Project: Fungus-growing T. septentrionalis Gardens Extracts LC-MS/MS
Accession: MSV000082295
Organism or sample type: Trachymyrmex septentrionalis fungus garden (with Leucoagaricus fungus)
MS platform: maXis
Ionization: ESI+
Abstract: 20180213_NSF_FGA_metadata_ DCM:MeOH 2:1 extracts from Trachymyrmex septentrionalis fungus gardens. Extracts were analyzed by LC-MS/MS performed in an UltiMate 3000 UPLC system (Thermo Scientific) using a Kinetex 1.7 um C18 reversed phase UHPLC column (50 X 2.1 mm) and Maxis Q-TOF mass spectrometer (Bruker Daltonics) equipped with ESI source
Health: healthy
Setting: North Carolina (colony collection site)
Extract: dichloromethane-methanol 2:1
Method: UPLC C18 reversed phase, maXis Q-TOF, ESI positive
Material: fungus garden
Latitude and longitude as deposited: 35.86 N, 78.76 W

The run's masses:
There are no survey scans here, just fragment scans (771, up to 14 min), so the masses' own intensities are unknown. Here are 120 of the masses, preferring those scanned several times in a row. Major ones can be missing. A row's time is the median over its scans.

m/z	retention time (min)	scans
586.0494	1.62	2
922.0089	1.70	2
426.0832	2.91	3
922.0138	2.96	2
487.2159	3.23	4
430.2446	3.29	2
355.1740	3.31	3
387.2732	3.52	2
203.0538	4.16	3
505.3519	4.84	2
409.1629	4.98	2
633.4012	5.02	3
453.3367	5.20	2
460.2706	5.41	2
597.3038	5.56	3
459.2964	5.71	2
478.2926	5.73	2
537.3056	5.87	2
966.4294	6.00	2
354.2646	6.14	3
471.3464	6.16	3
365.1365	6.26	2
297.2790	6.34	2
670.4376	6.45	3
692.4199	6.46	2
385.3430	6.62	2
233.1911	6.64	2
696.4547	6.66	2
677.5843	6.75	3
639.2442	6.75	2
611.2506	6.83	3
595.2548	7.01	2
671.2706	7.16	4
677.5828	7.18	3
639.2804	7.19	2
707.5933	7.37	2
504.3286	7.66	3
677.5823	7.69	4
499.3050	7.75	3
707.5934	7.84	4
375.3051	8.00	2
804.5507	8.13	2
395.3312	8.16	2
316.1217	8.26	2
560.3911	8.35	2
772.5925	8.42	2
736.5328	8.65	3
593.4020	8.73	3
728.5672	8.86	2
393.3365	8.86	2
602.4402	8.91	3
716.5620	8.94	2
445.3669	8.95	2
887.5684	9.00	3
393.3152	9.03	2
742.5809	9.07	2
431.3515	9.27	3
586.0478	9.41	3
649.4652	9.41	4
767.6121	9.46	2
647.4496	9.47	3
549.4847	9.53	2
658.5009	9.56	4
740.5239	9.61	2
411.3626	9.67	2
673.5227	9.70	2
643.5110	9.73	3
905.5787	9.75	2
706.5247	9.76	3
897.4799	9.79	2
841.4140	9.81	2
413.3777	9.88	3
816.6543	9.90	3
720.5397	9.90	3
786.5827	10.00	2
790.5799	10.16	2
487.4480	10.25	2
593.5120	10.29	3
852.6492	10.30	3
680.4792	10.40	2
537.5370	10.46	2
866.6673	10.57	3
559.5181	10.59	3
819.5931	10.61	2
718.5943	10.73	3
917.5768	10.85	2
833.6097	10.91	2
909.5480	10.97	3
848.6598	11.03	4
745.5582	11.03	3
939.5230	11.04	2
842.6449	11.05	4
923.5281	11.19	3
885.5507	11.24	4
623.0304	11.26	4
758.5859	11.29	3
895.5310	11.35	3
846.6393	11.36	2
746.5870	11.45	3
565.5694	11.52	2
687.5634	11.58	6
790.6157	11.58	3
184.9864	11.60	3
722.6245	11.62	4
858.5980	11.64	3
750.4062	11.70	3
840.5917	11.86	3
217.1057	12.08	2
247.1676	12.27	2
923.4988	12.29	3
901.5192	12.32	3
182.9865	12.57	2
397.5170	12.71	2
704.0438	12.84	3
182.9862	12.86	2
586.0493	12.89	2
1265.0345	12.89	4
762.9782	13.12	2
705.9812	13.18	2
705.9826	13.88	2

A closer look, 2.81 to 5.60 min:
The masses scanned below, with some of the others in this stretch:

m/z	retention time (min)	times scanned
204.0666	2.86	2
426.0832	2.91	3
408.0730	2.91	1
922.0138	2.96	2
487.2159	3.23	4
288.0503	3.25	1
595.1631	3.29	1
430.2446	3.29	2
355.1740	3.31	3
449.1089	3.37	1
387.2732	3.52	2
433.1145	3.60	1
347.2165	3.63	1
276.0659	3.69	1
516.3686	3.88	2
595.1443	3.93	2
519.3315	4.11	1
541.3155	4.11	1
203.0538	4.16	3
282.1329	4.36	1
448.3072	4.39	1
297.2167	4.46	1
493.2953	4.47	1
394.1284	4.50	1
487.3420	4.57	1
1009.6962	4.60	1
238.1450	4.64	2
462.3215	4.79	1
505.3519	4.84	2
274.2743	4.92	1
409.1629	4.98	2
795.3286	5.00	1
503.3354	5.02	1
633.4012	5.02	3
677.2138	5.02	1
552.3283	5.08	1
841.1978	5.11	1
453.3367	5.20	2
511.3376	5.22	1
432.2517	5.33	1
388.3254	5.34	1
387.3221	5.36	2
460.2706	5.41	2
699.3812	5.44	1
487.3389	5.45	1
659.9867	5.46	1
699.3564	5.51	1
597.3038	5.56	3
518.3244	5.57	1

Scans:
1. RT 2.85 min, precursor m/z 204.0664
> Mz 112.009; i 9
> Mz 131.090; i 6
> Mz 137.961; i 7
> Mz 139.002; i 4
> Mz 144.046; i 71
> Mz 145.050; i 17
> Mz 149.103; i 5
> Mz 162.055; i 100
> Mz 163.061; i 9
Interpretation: Mass differences fit C2H2O to 162.055, C2H4O2 to 144.046. No confident formula. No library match.

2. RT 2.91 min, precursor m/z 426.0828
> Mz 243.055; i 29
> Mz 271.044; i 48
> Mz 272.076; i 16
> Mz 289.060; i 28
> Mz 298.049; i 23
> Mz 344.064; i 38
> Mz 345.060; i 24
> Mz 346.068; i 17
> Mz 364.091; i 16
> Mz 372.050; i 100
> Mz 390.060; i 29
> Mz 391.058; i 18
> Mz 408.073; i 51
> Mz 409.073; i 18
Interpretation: Mass differences fit H2O to 408.073, 3 H2O to 372.050. No confident formula. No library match.

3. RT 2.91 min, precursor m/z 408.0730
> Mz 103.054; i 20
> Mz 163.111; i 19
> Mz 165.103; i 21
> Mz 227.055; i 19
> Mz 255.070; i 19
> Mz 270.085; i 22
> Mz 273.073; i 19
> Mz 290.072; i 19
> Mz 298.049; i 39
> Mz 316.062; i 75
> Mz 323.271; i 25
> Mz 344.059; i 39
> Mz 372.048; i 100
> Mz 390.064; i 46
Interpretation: Mass differences fit H2O to 390.064, CH2O2 + H2O to 344.059. By mass alone: 103.054 C8H7+. No confident formula. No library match.

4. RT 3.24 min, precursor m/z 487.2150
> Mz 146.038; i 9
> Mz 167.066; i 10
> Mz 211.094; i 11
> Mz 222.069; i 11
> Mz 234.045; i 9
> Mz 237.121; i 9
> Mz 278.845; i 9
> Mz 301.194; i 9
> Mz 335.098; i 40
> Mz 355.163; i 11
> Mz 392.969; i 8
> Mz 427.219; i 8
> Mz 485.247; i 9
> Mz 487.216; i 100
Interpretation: Tentative composition C21H36NaO11+.

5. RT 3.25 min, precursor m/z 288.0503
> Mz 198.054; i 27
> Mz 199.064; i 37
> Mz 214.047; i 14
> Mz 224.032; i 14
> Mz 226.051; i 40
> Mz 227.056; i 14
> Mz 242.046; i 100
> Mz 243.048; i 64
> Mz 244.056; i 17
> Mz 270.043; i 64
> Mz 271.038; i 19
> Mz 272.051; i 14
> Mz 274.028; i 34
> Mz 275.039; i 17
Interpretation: Likely formula C14H9NO6 ([M+H]+, ion C14H10NO6+).

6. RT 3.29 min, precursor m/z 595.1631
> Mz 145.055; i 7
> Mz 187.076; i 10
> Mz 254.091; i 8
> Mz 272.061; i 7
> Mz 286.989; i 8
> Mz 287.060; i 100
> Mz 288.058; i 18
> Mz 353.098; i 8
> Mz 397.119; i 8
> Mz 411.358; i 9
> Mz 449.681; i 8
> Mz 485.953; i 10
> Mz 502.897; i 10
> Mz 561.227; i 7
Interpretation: Ion formula C27H31O15+; adduct and structure open. Likely class: Flavonoids.
Peak formulas, by exact mass: 287.060 = C8H15O11+; 187.076 = C12H11O2+

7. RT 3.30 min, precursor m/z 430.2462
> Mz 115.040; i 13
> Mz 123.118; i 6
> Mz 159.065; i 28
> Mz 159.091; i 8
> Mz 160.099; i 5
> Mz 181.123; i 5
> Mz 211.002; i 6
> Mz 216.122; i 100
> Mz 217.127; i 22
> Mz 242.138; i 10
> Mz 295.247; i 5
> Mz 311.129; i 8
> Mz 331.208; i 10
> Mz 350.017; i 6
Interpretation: Tentative composition C21H36NO8+. A better scan would help confirm this.
Peak formulas, by exact mass: 242.138 = C12H20NO4+; 216.122 = C10H18NO4+; 181.123 = C11H17O2+; 159.065 = C7H11O4+; 123.118 = C9H15+; 115.040 = C5H7O3+

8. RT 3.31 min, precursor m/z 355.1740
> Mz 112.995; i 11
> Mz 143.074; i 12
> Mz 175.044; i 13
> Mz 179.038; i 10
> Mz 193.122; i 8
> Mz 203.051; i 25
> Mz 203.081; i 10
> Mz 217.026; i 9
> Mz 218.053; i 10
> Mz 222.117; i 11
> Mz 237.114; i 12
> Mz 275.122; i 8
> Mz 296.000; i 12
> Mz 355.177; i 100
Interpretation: Mass differences fit C6H10O5 to 193.122. No confident formula. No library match.

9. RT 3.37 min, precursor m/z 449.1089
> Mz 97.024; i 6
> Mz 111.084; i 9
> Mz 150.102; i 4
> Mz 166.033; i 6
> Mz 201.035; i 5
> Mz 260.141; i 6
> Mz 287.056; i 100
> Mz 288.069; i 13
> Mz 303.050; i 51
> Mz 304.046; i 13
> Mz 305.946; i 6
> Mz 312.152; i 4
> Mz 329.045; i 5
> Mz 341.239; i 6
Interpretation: Ion formula C21H21O11+; adduct and structure open. Likely class: Flavonoids.
Peak formulas, by exact mass: 303.050 = C15H11O7+; 287.056 = C15H11O6+

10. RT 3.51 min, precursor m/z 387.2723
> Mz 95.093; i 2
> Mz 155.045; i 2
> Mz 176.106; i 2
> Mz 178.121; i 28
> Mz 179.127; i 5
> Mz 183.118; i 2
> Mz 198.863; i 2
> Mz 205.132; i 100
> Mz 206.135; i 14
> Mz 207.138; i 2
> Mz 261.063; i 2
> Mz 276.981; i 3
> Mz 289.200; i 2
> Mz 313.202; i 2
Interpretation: Ion formula C20H36N4NaO2+; adduct and structure open.
Peak formulas, by exact mass: 205.132 = C10H18N2NaO+; 178.121 = C9H17NNaO+

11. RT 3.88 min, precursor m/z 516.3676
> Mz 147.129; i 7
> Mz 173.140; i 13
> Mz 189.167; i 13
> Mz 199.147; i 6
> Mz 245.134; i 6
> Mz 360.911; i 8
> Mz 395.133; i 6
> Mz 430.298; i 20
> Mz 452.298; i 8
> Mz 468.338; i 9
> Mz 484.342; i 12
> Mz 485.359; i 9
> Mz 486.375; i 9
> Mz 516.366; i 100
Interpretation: Tentative composition C31H50NO5+.

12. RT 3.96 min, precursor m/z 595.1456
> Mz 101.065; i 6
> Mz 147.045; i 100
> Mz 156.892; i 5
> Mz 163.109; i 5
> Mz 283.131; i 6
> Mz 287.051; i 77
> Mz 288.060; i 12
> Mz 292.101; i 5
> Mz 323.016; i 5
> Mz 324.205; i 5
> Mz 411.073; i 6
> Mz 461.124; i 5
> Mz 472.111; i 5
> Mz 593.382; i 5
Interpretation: Likely Tiliroside, O=C(C=Cc1ccc(O)cc1)OCC1OC(Oc2c(-c3ccc(O)cc3)oc3cc(O)cc(O)c3c2=O)C(O)C(O)C1O or a close isomer (C30H26O13, [M+H]+).
Ranked candidates for C30H26O13 [M+H]+: Tiliroside, O=C(C=Cc1ccc(O)cc1)OCC1OC(Oc2c(-c3ccc(O)cc3)oc3cc(O)cc(O)c3c2=O)C(O)C(O)C1O: 0.16; O=C(C=Cc1ccc(O)cc1)OCC1OC(Oc2cc3c(O)cc(=O)cc-3oc2-c2ccc(O)c(O)c2)C(O)C(O)C1O: 0.14; buddlenoid A, O=C(C=Cc1ccc(O)cc1)OCC1OC(Oc2cc(O)c3c(=O)c(O)c(-c4ccc(O)cc4)oc3c2)C(O)C(O)C1O: 0.03; other: 0.67
Peak formulas, by exact mass: 461.124 = C26H21O8+; 411.073 = C21H15O9+; 147.045 = C9H7O2+

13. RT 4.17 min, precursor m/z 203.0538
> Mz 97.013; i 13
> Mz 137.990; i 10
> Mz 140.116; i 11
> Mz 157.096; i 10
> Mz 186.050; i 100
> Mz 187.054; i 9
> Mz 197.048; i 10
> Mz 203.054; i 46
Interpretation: [M+H]+ of C12H10OS, probably Diphenylsulfoxide, [O-][S+](c1ccccc1)c1ccccc1. Likely class: Benzene and substituted derivatives. A better scan would help confirm this.
Ranked candidates for C12H10OS [M+H]+: Diphenylsulfoxide, [O-][S+](c1ccccc1)c1ccccc1: 0.72; other: 0.28
Peak formulas, by exact mass: 203.054 = C12H11OS+ (precursor); 186.050 = C12H10S+•

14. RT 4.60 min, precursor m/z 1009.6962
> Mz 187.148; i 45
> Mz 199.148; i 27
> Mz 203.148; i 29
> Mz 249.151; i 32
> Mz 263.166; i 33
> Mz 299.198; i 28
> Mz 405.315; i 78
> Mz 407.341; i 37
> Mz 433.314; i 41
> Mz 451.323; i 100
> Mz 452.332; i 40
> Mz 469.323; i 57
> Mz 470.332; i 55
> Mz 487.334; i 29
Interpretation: No confident formula. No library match.

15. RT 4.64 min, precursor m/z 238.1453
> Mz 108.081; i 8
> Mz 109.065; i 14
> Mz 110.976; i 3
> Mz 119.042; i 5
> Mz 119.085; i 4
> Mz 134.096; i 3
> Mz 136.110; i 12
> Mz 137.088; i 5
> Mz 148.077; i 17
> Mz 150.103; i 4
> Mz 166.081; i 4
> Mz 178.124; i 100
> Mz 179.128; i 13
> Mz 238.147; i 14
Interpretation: Likely formula C13H19NO3 ([M+H]+, ion C13H20NO3+).
Peak formulas, by exact mass: 178.124 = C11H16NO+ loss of C2H4O2; 148.077 = C9H10NO+ loss of C4H10O2; 109.065 = C7H9O+; 108.081 = C7H10N+

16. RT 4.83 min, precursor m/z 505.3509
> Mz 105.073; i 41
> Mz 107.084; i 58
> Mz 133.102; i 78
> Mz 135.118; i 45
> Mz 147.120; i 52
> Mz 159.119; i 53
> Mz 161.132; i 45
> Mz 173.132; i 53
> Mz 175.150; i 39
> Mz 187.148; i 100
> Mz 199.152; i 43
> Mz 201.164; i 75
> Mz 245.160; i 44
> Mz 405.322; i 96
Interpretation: Ion formula C30H49O6+; adduct and structure open. Some main peaks are unassigned, so the spectrum may be mixed.

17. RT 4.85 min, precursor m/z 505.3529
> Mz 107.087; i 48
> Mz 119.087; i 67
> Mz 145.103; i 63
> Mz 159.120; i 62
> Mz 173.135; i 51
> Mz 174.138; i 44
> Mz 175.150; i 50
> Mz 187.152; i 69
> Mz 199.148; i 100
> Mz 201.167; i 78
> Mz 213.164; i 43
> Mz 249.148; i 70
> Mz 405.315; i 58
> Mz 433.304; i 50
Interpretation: Tentative composition C30H49O6+. This ion alone may not settle the call. Some main peaks are unassigned, so the spectrum may be mixed.

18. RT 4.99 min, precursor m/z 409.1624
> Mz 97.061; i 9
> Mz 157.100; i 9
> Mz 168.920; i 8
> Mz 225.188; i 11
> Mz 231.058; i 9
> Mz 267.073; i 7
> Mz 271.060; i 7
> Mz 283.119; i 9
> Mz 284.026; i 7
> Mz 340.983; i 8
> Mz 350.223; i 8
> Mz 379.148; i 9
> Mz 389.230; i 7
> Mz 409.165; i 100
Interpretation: Tentative composition C22H26NaO6+. This ion alone may not settle the call.

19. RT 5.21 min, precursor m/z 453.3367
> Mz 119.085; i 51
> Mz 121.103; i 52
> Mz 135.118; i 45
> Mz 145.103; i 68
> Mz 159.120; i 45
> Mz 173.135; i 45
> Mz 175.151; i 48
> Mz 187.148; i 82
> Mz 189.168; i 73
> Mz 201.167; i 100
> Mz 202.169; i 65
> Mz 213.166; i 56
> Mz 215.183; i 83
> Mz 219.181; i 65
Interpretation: Ion formula C30H45O3+; adduct and structure open. A better scan would help confirm this. Some main peaks are unassigned, so the spectrum may be mixed.

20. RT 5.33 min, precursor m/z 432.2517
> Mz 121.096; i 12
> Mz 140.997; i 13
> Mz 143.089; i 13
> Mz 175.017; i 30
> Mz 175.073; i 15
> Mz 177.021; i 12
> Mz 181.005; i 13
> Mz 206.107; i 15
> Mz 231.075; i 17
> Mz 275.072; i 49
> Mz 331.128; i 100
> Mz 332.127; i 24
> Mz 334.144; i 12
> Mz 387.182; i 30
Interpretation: By mass alone: 121.096 C4H13N2O2+. No confident formula. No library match.

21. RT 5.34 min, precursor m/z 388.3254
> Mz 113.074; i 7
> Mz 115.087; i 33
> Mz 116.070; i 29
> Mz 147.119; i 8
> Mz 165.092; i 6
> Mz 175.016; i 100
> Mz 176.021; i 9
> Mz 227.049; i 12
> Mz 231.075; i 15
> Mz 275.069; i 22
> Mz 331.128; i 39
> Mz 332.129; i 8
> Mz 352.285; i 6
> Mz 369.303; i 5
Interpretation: By mass alone: 116.070 C5H10NO2+, 115.087 C5H11N2O+. No confident formula. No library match.

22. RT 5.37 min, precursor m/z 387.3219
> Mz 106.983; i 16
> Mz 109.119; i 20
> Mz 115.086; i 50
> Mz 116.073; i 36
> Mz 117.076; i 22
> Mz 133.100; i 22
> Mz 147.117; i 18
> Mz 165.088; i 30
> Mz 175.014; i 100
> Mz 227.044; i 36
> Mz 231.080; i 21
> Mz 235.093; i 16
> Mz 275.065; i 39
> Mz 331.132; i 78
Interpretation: Ion formula C21H43N2O4+; adduct and structure open. A better scan would help confirm this. Some main peaks are unassigned, so the spectrum may be mixed.

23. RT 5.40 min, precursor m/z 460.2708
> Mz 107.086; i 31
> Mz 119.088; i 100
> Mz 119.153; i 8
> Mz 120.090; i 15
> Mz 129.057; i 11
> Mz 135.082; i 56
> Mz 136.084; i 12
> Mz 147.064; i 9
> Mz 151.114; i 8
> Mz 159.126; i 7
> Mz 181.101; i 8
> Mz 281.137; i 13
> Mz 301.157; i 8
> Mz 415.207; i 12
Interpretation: Ion formula C26H38NO6+; adduct and structure open. A better scan would help confirm this. Some main peaks are unassigned, so the spectrum may be mixed.

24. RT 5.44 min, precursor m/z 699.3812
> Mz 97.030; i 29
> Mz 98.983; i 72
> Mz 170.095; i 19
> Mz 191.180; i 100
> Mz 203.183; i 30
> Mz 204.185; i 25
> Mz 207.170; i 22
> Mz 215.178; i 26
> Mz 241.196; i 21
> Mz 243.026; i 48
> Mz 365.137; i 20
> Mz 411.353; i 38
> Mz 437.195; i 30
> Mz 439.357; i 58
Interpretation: By mass alone: 97.030 C5H5O2+. No confident formula. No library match.

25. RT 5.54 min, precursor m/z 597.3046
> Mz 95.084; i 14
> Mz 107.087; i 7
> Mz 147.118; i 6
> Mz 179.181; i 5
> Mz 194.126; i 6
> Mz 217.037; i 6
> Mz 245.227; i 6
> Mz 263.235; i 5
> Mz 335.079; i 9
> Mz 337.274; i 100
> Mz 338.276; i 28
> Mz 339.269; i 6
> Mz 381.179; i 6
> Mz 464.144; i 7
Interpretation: A weak lead: LPI 18:2, C27H49O12P, [M+H]+.
Peak formulas, by exact mass: 337.274 = C21H37O3+; 263.235 = C18H31O+; 245.227 = C18H29+; 179.181 = C13H23+; 147.118 = C11H15+

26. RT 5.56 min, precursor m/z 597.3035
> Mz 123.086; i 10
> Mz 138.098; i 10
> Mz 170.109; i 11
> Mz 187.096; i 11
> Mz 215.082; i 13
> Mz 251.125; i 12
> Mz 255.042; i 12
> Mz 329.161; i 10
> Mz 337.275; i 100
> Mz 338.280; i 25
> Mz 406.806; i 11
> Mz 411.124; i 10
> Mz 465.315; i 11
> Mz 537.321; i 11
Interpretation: A weak lead: LPI 18:2, C27H49O12P, [M+H]+.
Peak formulas, by exact mass: 337.275 = C21H37O3+; 329.161 = C16H25O7+; 255.042 = C11H12O5P+; 215.082 = C10H16O3P+; 187.096 = C9H15O4+; 170.109 = C13H14+•

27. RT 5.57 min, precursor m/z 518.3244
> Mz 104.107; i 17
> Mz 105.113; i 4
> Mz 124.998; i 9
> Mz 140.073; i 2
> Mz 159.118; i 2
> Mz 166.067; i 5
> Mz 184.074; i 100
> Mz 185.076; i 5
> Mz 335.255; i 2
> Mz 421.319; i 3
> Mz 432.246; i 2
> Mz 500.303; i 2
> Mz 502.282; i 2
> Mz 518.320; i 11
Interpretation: Lipid: LPC 18:3 (C26H48NO7P, [M+H]+).
Peak formulas, by exact mass: 518.320 = C26H49NO7P+ (precursor); 104.107 = C5H14NO+

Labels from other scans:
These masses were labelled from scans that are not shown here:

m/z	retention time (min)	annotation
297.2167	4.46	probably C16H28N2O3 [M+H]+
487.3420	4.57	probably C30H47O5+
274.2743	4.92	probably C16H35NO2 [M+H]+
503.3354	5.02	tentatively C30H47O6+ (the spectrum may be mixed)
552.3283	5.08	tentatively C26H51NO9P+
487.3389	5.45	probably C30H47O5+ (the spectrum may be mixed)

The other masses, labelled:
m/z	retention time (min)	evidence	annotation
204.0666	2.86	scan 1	unknown
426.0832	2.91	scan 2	unknown
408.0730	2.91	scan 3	unknown
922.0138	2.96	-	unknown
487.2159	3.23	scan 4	tentatively C21H36NaO11+
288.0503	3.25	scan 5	probably C14H9NO6 [M+H]+
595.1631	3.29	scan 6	C27H31O15+
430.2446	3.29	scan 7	tentatively C21H36NO8+
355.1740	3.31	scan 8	unknown
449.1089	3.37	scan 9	C21H21O11+
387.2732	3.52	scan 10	C20H36N4NaO2+
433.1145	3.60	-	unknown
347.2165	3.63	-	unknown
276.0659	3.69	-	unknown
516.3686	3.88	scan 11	tentatively C31H50NO5+
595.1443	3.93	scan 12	likely Tiliroside or an isomer, C30H26O13 [M+H]+
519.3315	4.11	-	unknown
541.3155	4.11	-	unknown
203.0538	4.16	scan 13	likely Diphenylsulfoxide, C12H10OS [M+H]+, usually a lab contaminant
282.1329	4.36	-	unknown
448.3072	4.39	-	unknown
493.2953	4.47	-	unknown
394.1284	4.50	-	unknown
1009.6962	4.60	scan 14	unknown
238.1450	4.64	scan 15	probably C13H19NO3 [M+H]+
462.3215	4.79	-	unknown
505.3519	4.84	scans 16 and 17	probably C30H49O6+ (the spectrum may be mixed)
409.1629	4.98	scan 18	tentatively C22H26NaO6+
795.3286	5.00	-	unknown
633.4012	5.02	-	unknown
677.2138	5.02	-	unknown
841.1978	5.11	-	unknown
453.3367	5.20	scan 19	probably C30H45O3+ (the spectrum may be mixed)
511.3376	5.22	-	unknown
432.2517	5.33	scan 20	unknown
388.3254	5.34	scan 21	unknown
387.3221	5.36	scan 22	probably C21H43N2O4+ (the spectrum may be mixed)
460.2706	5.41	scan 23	probably C26H38NO6+ (the spectrum may be mixed)
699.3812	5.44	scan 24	unknown
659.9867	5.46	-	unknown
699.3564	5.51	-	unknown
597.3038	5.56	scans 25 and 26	tentatively LPI 18:2, C27H49O12P [M+H]+
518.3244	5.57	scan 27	LPC 18:3, C26H48NO7P [M+H]+